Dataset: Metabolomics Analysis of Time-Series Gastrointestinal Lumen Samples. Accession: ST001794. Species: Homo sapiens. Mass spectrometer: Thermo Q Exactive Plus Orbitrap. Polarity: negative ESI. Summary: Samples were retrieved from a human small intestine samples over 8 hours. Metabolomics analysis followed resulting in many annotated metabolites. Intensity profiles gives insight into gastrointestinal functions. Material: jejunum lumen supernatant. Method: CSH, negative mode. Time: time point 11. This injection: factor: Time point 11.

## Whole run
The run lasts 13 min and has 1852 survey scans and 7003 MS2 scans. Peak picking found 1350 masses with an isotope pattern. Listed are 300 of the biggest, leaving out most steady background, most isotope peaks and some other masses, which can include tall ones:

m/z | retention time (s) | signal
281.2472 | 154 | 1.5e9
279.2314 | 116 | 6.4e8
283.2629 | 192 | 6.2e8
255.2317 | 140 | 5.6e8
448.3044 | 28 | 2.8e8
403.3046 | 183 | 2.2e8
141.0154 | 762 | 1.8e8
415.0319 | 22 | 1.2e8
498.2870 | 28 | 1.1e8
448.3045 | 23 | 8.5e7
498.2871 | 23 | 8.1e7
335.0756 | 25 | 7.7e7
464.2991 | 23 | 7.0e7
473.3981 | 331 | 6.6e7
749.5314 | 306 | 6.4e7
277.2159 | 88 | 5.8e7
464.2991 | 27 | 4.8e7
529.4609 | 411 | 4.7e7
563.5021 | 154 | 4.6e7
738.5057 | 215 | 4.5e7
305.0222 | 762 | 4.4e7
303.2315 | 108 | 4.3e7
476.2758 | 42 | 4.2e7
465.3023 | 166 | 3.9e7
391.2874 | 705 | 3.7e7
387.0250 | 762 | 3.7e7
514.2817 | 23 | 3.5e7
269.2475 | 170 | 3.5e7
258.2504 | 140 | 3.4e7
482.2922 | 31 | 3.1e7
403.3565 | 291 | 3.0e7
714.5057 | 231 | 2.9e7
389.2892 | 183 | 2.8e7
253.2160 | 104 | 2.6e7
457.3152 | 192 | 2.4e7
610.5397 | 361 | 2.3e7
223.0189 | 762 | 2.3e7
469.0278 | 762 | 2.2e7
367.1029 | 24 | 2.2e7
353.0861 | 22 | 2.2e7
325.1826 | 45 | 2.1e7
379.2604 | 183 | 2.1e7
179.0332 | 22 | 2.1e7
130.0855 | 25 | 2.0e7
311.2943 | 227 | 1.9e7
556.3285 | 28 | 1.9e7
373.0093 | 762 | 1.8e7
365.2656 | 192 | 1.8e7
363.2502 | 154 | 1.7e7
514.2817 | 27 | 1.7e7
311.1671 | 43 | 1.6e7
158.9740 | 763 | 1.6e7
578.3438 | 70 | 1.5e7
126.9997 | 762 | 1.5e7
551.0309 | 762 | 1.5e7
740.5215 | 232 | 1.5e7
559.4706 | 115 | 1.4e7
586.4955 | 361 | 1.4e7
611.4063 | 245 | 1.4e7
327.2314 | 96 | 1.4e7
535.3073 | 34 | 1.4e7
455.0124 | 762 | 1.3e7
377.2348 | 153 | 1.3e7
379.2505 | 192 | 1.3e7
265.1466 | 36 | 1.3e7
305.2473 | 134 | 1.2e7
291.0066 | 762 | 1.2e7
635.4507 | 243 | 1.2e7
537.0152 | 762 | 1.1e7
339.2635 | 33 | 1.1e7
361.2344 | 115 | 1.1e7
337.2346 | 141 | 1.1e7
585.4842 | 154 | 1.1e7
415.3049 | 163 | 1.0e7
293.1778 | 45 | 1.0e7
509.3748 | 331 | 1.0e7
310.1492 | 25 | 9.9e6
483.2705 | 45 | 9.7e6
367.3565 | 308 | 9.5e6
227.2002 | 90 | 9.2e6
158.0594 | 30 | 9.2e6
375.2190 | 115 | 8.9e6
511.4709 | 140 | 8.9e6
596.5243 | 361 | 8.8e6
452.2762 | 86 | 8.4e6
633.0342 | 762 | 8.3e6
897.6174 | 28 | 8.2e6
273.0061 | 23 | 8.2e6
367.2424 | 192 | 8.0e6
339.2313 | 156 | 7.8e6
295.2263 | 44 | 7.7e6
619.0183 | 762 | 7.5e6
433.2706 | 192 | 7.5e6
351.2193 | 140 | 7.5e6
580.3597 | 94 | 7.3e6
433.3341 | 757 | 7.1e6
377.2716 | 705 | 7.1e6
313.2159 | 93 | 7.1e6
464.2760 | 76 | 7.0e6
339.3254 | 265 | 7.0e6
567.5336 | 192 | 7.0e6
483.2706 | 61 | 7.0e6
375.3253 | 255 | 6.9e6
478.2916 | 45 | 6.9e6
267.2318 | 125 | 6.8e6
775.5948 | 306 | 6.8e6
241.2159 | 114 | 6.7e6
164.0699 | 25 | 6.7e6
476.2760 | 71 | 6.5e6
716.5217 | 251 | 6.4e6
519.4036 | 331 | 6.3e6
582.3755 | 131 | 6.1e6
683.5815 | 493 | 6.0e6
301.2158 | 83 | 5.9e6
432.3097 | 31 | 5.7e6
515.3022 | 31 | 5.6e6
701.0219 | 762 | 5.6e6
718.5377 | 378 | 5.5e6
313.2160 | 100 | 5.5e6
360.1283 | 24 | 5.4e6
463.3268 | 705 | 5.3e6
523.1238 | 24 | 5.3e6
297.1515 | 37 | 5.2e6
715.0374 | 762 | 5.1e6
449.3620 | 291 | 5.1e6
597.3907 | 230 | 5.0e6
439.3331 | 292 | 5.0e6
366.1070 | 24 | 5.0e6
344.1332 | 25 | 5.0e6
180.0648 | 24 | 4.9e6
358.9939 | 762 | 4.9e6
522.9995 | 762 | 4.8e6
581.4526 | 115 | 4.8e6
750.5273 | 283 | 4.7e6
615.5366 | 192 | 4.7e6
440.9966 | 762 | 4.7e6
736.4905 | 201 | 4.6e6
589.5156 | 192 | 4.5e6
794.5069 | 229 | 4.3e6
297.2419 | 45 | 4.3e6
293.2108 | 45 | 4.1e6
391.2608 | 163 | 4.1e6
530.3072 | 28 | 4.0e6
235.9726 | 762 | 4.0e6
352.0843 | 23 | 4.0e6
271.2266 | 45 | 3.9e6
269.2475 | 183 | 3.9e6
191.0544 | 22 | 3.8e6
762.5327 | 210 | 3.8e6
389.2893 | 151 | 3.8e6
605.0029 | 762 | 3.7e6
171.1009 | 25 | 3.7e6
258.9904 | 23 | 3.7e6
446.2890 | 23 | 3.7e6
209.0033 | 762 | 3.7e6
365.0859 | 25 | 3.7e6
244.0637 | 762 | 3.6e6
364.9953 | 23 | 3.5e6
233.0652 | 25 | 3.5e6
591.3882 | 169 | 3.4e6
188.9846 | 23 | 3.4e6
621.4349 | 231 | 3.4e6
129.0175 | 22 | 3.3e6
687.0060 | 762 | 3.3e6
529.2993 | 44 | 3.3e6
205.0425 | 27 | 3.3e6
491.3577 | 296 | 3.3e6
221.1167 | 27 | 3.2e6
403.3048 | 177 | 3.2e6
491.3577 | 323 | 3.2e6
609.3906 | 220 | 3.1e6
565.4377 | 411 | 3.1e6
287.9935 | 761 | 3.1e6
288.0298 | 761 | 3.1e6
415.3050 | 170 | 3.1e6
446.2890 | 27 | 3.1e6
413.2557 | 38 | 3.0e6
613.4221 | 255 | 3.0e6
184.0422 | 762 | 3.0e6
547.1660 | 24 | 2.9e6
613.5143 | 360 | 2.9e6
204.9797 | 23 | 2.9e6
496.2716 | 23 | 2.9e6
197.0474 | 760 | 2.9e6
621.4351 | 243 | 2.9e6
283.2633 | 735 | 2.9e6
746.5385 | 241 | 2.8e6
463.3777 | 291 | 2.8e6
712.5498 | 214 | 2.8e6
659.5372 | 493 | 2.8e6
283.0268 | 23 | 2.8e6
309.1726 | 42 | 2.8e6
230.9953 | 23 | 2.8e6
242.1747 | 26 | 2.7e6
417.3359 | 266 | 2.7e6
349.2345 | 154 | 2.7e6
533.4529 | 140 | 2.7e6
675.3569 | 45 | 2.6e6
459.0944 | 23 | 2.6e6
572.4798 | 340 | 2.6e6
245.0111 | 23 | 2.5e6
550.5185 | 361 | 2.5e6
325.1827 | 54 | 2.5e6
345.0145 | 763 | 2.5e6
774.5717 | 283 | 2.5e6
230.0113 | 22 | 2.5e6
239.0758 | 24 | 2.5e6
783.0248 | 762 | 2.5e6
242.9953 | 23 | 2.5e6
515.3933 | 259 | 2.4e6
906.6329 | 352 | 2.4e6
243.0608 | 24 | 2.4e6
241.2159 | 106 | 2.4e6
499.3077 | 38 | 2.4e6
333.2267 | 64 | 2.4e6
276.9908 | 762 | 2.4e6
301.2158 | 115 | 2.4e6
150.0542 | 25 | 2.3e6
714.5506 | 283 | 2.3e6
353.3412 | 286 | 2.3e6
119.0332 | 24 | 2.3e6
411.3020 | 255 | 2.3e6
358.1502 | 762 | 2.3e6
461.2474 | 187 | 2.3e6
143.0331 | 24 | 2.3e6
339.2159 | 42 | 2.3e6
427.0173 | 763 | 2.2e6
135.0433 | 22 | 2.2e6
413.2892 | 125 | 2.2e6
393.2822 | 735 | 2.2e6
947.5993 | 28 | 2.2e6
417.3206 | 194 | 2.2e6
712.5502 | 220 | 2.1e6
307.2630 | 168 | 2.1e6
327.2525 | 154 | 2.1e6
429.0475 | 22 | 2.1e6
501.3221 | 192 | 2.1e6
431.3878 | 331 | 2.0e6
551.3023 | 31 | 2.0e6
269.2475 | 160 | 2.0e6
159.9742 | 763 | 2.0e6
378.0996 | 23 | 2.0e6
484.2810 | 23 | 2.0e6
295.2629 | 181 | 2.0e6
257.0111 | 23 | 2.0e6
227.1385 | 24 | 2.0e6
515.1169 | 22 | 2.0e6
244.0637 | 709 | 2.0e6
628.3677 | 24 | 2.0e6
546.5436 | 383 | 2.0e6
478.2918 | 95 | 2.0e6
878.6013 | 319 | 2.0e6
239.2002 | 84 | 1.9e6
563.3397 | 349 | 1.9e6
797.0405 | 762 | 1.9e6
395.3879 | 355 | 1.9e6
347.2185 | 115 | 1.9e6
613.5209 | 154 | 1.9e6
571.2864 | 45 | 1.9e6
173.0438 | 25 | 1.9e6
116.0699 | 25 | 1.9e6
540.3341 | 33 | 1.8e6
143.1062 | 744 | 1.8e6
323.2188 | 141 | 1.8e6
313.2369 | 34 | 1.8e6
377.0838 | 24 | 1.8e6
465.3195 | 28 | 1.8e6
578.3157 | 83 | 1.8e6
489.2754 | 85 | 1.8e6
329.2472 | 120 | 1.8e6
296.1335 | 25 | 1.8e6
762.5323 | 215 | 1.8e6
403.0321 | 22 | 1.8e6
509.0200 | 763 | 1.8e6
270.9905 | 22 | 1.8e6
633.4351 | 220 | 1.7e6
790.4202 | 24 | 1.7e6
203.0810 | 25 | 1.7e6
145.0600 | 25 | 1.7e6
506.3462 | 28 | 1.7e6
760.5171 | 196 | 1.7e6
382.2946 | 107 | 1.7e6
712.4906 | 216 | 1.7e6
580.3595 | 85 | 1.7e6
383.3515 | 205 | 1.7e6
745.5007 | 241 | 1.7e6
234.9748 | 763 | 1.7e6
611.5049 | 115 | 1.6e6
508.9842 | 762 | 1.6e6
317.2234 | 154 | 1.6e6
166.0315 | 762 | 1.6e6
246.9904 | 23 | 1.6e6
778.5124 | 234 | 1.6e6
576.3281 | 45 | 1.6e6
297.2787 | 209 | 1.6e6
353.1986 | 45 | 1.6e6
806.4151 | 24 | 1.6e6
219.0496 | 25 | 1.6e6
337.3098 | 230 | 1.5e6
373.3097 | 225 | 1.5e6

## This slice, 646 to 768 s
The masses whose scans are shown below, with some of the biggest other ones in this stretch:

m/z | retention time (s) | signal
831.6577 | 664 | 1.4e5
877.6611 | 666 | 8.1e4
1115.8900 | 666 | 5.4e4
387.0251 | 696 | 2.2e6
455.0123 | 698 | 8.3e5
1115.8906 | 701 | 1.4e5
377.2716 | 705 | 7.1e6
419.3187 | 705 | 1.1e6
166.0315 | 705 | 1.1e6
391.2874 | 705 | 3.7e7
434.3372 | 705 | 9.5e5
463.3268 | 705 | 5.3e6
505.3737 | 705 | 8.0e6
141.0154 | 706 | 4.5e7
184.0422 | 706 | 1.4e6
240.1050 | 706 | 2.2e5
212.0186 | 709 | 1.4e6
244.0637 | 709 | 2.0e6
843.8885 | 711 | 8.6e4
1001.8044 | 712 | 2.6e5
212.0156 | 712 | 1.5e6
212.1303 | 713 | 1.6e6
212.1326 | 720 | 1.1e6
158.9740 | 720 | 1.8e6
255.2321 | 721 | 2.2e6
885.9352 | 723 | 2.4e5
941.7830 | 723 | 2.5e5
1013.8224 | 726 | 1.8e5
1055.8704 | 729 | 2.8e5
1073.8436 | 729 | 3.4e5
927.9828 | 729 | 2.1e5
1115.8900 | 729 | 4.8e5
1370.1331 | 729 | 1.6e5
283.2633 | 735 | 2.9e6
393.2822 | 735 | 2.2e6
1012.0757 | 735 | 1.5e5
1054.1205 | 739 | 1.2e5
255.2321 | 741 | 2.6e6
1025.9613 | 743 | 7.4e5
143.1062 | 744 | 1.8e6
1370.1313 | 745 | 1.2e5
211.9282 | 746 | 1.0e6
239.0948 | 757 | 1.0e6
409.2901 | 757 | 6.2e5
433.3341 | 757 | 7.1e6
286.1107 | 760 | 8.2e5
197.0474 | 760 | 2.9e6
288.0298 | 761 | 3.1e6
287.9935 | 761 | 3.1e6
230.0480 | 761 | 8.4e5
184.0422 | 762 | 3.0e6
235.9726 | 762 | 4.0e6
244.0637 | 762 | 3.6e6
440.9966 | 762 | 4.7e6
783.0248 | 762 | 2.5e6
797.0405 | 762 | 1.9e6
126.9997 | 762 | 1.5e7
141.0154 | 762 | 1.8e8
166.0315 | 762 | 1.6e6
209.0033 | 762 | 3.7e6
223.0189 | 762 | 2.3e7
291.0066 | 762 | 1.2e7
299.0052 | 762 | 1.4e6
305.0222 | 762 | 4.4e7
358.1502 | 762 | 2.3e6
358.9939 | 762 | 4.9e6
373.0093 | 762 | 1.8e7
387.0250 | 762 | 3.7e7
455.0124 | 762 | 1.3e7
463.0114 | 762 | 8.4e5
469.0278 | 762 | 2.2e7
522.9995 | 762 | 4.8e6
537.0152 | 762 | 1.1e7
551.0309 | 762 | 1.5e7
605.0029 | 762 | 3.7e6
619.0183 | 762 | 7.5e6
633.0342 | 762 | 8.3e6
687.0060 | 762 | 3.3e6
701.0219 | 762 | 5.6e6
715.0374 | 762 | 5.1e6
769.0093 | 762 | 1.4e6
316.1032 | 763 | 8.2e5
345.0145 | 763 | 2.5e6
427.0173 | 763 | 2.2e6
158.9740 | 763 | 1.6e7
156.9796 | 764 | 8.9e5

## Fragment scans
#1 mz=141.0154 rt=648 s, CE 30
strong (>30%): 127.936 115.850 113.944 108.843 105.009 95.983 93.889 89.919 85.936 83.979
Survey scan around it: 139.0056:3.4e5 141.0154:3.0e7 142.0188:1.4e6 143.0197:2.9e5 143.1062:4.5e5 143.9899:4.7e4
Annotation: Likely inorganic or metal-containing ion. Estimated probability 0.65.

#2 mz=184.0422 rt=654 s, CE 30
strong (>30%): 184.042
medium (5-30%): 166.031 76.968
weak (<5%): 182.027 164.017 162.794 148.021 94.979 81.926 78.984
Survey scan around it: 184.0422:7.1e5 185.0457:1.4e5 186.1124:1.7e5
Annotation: Tentative composition C8H10NO2S-. This ion alone may not settle the call.

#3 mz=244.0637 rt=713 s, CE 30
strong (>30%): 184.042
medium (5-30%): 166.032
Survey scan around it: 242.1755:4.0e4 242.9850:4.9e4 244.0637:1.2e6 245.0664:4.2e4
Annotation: This mass peaks at the same time as that of scan 2, and the two masses fit one molecule, C8H11NO2S, as [M-H]- there and [M+CH3COO]- here. That would make the ion C10H14NO4S-.
Fragment ions: 166.032: C8H8NOS- loss of C2H6O3 | 184.042: C8H10NO2S- loss of C2H4O2

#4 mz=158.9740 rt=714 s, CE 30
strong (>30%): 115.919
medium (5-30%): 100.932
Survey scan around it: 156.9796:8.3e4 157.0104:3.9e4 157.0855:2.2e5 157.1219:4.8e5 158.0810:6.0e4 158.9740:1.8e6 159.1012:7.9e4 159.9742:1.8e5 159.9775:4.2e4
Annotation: Likely inorganic or metal-containing ion. Estimated probability 0.80.

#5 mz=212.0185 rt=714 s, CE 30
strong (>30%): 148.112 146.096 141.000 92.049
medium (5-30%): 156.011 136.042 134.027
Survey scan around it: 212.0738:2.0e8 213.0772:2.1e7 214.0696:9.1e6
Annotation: No confident match or formula. The spectrum may be mixed.

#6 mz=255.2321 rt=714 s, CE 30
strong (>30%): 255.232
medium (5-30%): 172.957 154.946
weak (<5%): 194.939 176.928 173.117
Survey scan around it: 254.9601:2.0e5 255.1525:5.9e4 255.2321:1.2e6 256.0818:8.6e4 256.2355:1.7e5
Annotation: Tentative composition C16H31O2-.

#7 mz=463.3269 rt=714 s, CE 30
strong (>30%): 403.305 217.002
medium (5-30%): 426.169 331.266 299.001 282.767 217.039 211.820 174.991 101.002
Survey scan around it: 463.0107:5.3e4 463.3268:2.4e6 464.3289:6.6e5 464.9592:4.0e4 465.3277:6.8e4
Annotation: Tentative composition C24H47O8-. This scan alone may not settle the call. Some main peaks are unassigned, so the spectrum may be mixed.

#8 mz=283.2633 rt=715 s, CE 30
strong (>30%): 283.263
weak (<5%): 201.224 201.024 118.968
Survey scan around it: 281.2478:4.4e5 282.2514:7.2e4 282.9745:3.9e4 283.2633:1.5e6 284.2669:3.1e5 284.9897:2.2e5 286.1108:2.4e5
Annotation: Composition C18H35O2-; not identified further.

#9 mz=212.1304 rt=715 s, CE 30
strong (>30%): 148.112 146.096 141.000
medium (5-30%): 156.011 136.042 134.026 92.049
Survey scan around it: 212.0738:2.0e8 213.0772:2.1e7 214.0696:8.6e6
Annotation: Unknown. The spectrum may be mixed.

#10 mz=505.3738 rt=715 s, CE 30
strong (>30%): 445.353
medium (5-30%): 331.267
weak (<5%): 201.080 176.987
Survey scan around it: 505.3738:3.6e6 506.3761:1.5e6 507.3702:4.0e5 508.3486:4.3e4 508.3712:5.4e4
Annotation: Tentative composition C27H53O8-. This scan alone may not settle the call.

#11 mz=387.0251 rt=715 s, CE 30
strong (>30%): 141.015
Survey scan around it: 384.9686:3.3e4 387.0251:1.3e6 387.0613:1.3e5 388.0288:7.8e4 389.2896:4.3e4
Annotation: Reads as salt cluster ion (C10H15O10Na4-). Estimated probability 0.79.

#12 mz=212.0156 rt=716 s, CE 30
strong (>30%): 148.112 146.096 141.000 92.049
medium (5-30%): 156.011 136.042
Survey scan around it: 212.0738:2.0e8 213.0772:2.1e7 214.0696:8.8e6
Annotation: Not annotated. The spectrum may be mixed.

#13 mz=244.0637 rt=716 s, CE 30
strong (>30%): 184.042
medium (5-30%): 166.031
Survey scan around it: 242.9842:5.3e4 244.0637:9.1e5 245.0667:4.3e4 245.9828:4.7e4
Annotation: This mass peaks at the same time as that of scan 2, and the two masses fit one molecule, C8H11NO2S, as [M-H]- there and [M+CH3COO]- here. The ion is then C10H14NO4S-.
Fragment ions: 166.031: C8H8NOS- loss of C2H6O3 | 184.042: C8H10NO2S- loss of C2H4O2

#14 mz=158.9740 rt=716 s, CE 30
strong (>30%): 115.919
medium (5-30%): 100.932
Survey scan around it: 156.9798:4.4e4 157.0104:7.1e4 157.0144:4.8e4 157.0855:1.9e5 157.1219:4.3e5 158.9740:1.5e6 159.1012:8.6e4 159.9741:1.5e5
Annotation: Likely inorganic or metal-containing ion. Estimated probability 0.80.

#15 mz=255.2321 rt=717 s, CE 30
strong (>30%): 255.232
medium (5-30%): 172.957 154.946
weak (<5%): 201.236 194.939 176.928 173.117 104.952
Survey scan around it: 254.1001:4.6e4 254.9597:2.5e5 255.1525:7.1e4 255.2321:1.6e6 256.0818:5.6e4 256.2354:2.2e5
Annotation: Tentative composition C16H31O2-.

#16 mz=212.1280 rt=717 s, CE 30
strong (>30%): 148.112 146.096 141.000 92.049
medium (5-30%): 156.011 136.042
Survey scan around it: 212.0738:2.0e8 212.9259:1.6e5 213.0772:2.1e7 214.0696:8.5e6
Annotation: Mass differences fit CH2O2 + H2O to 148.112. The spectrum may be mixed.

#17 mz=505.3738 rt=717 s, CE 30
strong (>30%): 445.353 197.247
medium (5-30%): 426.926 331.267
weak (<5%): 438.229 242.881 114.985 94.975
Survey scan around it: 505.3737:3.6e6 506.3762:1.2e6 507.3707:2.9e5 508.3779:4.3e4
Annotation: Tentative composition C27H53O8-. This scan alone may not settle the call.

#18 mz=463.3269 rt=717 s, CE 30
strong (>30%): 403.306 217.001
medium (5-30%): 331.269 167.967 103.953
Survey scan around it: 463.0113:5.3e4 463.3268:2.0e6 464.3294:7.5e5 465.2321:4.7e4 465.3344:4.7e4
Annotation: Tentative composition C24H47O8-. This scan alone may not settle the call. Some main peaks are unassigned, so the spectrum may be mixed.

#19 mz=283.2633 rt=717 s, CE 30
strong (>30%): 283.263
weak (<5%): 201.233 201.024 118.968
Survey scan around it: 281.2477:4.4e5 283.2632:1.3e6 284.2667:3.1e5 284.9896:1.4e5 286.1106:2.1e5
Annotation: Composition C18H35O2-; not identified further.

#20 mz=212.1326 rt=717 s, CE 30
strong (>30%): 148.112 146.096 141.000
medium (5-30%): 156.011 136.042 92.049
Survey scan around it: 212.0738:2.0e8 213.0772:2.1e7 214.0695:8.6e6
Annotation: No annotation. The spectrum may be mixed.

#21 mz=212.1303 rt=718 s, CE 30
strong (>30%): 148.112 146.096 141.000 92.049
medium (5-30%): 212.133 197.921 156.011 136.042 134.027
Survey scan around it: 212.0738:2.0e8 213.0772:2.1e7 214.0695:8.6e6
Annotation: Unknown. The spectrum may be mixed.

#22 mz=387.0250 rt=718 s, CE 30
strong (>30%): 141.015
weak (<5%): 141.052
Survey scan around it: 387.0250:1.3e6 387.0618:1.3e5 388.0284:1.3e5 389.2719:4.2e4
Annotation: Reads as salt cluster ion (C10H15O10Na4-). Estimated probability 0.79.

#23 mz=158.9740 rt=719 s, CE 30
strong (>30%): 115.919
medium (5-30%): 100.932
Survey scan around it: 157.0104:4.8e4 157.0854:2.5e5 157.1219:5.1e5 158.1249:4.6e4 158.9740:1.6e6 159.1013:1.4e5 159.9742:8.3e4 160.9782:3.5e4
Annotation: Likely inorganic or metal-containing ion. Estimated probability 0.80.

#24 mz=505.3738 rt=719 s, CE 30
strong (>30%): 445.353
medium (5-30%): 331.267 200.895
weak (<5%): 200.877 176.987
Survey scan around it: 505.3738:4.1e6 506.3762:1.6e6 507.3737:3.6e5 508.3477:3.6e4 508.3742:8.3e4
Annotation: Composition C27H53O8-; not identified further. This scan alone may not settle the call.

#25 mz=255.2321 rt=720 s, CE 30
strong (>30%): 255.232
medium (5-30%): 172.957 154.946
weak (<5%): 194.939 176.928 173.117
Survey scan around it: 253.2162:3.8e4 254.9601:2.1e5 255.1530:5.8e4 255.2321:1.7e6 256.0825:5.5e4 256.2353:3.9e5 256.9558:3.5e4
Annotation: Tentative composition C16H31O2-.

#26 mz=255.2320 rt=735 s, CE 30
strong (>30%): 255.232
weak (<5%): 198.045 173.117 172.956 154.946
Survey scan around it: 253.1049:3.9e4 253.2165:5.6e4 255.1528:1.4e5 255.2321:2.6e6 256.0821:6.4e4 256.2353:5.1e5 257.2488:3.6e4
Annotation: Tentative composition C16H31O2-. This scan alone may not settle the call.

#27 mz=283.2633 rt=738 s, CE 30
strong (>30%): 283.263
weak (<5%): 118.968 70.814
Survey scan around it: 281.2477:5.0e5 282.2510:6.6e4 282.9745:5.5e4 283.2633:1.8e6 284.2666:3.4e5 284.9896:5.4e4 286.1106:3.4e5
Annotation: Composition C18H35O2-; not identified further. This scan alone may not settle the call.

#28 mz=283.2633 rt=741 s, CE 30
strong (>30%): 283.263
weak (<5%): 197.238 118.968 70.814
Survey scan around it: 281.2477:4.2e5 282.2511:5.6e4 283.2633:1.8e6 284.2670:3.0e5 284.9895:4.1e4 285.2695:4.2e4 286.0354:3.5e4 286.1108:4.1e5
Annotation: Tentative composition C18H35O2-.

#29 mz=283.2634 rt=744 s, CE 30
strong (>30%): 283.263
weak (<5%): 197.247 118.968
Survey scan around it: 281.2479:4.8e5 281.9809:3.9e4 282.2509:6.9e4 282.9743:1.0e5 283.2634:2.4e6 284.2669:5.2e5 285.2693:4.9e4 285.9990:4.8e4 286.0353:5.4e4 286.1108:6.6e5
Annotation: Composition C18H35O2-; not identified further. This scan alone may not settle the call.

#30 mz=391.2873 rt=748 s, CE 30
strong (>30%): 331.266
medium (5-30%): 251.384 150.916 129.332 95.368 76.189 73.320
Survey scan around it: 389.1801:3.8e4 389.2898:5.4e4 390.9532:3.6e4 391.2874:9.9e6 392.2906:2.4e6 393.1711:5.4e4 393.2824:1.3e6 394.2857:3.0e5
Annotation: Tentative composition C21H43O4S-. This scan alone may not settle the call. Estimated probability 0.70.
Fragment ions: 331.266: C19H39O2S- loss of C2H4O2

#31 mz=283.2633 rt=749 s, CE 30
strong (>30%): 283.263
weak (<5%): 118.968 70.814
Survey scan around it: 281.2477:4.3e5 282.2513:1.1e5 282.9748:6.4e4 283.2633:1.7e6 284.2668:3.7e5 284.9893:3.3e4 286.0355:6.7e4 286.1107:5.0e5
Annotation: Composition C18H35O2-; not identified further. This scan alone may not settle the call.

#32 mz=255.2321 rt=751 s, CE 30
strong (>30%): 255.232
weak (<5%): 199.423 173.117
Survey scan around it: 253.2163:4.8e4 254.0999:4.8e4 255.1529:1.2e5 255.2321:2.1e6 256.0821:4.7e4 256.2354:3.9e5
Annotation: Tentative composition C16H31O2-. This scan alone may not settle the call.

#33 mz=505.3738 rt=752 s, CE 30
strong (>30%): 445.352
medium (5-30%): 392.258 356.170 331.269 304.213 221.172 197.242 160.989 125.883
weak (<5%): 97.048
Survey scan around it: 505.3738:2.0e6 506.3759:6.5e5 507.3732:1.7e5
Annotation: Tentative composition C27H53O8-. This scan alone may not settle the call. Estimated probability 0.88.
Fragment ions: 445.352: C25H49O6- loss of C2H4O2

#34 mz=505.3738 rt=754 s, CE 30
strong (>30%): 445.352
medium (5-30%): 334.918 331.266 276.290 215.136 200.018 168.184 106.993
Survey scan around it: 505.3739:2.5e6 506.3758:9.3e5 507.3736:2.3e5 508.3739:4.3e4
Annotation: Tentative composition C27H53O8-. This scan alone may not settle the call. Estimated probability 0.90.
Fragment ions: 445.352: C25H49O6- loss of C2H4O2

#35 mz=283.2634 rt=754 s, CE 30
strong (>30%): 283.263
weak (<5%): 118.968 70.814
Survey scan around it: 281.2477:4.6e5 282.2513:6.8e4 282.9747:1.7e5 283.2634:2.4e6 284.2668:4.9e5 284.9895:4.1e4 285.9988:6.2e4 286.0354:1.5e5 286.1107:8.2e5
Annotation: Composition C18H35O2-; not identified further. This scan alone may not settle the call.

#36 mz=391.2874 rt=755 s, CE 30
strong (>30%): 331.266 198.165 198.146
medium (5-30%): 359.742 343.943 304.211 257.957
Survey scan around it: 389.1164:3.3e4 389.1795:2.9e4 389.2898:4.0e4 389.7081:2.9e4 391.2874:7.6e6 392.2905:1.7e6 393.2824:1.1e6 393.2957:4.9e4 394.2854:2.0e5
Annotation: Tentative composition C21H43O4S-. This scan alone may not settle the call.

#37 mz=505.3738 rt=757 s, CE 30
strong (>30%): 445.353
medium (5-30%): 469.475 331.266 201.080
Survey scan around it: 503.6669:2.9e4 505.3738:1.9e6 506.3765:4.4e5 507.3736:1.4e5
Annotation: Tentative composition C27H53O8-. This scan alone may not settle the call.

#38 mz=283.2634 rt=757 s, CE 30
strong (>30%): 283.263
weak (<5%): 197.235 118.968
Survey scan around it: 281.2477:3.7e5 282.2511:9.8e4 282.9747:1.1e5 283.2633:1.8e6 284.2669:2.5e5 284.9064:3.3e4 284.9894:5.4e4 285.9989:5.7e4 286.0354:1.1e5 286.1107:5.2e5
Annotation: Tentative composition C18H35O2-.

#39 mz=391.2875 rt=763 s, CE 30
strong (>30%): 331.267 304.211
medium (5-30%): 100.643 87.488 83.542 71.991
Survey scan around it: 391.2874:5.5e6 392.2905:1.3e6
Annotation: Tentative composition C21H43O4S-. This scan alone may not settle the call.

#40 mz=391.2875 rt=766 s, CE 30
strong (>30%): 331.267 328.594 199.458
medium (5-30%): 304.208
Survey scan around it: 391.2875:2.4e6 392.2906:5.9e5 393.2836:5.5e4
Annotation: Tentative composition C21H43O4S-. This scan alone may not settle the call.

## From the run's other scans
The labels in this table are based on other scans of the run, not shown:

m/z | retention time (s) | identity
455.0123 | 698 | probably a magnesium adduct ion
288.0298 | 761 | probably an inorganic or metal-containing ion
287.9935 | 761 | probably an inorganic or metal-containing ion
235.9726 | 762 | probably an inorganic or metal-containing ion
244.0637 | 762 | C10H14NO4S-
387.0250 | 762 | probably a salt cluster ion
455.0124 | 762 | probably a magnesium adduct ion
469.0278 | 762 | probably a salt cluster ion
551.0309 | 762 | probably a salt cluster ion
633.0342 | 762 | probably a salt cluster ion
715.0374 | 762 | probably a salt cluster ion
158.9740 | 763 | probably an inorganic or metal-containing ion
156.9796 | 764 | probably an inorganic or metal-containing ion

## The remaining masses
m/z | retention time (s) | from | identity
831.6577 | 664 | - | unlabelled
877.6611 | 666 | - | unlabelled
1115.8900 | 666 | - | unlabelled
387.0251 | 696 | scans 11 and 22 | probably a salt cluster ion
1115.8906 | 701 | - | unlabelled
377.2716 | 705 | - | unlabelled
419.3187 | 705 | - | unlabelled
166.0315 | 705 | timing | probably [M-H-H2O]- of the molecule that gives 244.0637 (tentatively C8H11NO2S)
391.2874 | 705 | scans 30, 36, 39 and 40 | tentatively C21H43O4S-
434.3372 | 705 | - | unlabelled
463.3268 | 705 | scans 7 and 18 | tentatively C24H47O8- (the spectrum may be mixed)
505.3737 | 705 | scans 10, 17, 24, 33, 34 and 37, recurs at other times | tentatively C27H53O8- (perhaps background, or a peak's tail)
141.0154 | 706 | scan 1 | probably an inorganic or metal-containing ion
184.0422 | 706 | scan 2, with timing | probably [M-H]- of the molecule that gives 244.0637 (tentatively C8H11NO2S)
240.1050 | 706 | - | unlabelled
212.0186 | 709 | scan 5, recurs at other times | unlabelled (perhaps background, or a peak's tail)
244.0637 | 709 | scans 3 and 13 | tentatively C10H14NO4S-, which with 184.0422 and 166.0315 fits [M+CH3COO]- of C8H11NO2S
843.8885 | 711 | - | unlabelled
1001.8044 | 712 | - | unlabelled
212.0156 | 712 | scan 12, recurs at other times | unlabelled (perhaps background, or a peak's tail)
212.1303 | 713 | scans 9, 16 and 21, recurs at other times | unlabelled (perhaps background, or a peak's tail)
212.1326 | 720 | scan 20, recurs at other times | unlabelled (perhaps background, or a peak's tail)
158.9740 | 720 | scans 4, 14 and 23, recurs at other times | probably an inorganic or metal-containing ion (perhaps background, or a peak's tail)
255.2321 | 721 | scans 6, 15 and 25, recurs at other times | tentatively C16H31O2- (perhaps background, or a peak's tail)
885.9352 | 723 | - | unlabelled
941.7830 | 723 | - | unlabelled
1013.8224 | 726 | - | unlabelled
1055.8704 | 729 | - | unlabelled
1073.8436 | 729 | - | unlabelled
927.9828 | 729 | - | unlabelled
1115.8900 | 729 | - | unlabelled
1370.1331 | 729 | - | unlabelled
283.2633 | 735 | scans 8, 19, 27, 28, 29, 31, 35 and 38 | probably C18H35O2-
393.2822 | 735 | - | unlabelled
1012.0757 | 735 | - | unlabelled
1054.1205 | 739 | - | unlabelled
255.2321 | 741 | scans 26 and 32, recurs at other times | tentatively C16H31O2- (perhaps background, or a peak's tail)
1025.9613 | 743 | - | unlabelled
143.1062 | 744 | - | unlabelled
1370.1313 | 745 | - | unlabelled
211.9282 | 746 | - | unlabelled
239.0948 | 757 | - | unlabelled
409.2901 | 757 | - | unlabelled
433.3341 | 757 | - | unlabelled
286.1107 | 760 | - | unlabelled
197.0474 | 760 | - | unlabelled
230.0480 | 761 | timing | probably [M+HCOO]- of the molecule that gives 244.0637 (C8H11NO2S)
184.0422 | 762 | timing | probably [M-H]- of the molecule that gives 244.0637 (C8H11NO2S)
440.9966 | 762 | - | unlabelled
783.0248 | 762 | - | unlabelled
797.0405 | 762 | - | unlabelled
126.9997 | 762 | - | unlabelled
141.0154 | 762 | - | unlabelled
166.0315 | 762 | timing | probably [M-H-H2O]- of the molecule that gives 244.0637 (C8H11NO2S)
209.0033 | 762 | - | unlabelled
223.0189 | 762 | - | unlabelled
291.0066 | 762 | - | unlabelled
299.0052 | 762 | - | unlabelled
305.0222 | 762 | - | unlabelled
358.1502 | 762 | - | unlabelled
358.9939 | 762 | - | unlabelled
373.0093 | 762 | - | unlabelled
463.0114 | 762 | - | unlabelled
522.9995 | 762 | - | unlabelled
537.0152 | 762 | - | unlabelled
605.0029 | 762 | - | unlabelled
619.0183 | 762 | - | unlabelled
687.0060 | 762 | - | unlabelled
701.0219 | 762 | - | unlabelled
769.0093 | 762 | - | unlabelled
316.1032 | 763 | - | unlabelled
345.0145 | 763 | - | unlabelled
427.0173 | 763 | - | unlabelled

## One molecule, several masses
- At 709 s, 3 masses probably come from one molecule, C8H11NO2S: 244.0637 [M+CH3COO]-, 184.0422 [M-H]- and 166.0315 [M-H-H2O]-.
- At 762 s, 4 masses probably come from one molecule, C8H11NO2S: 244.0637 [M+CH3COO]-, 184.0422 [M-H]-, 230.0480 [M+HCOO]- and 166.0315 [M-H-H2O]-.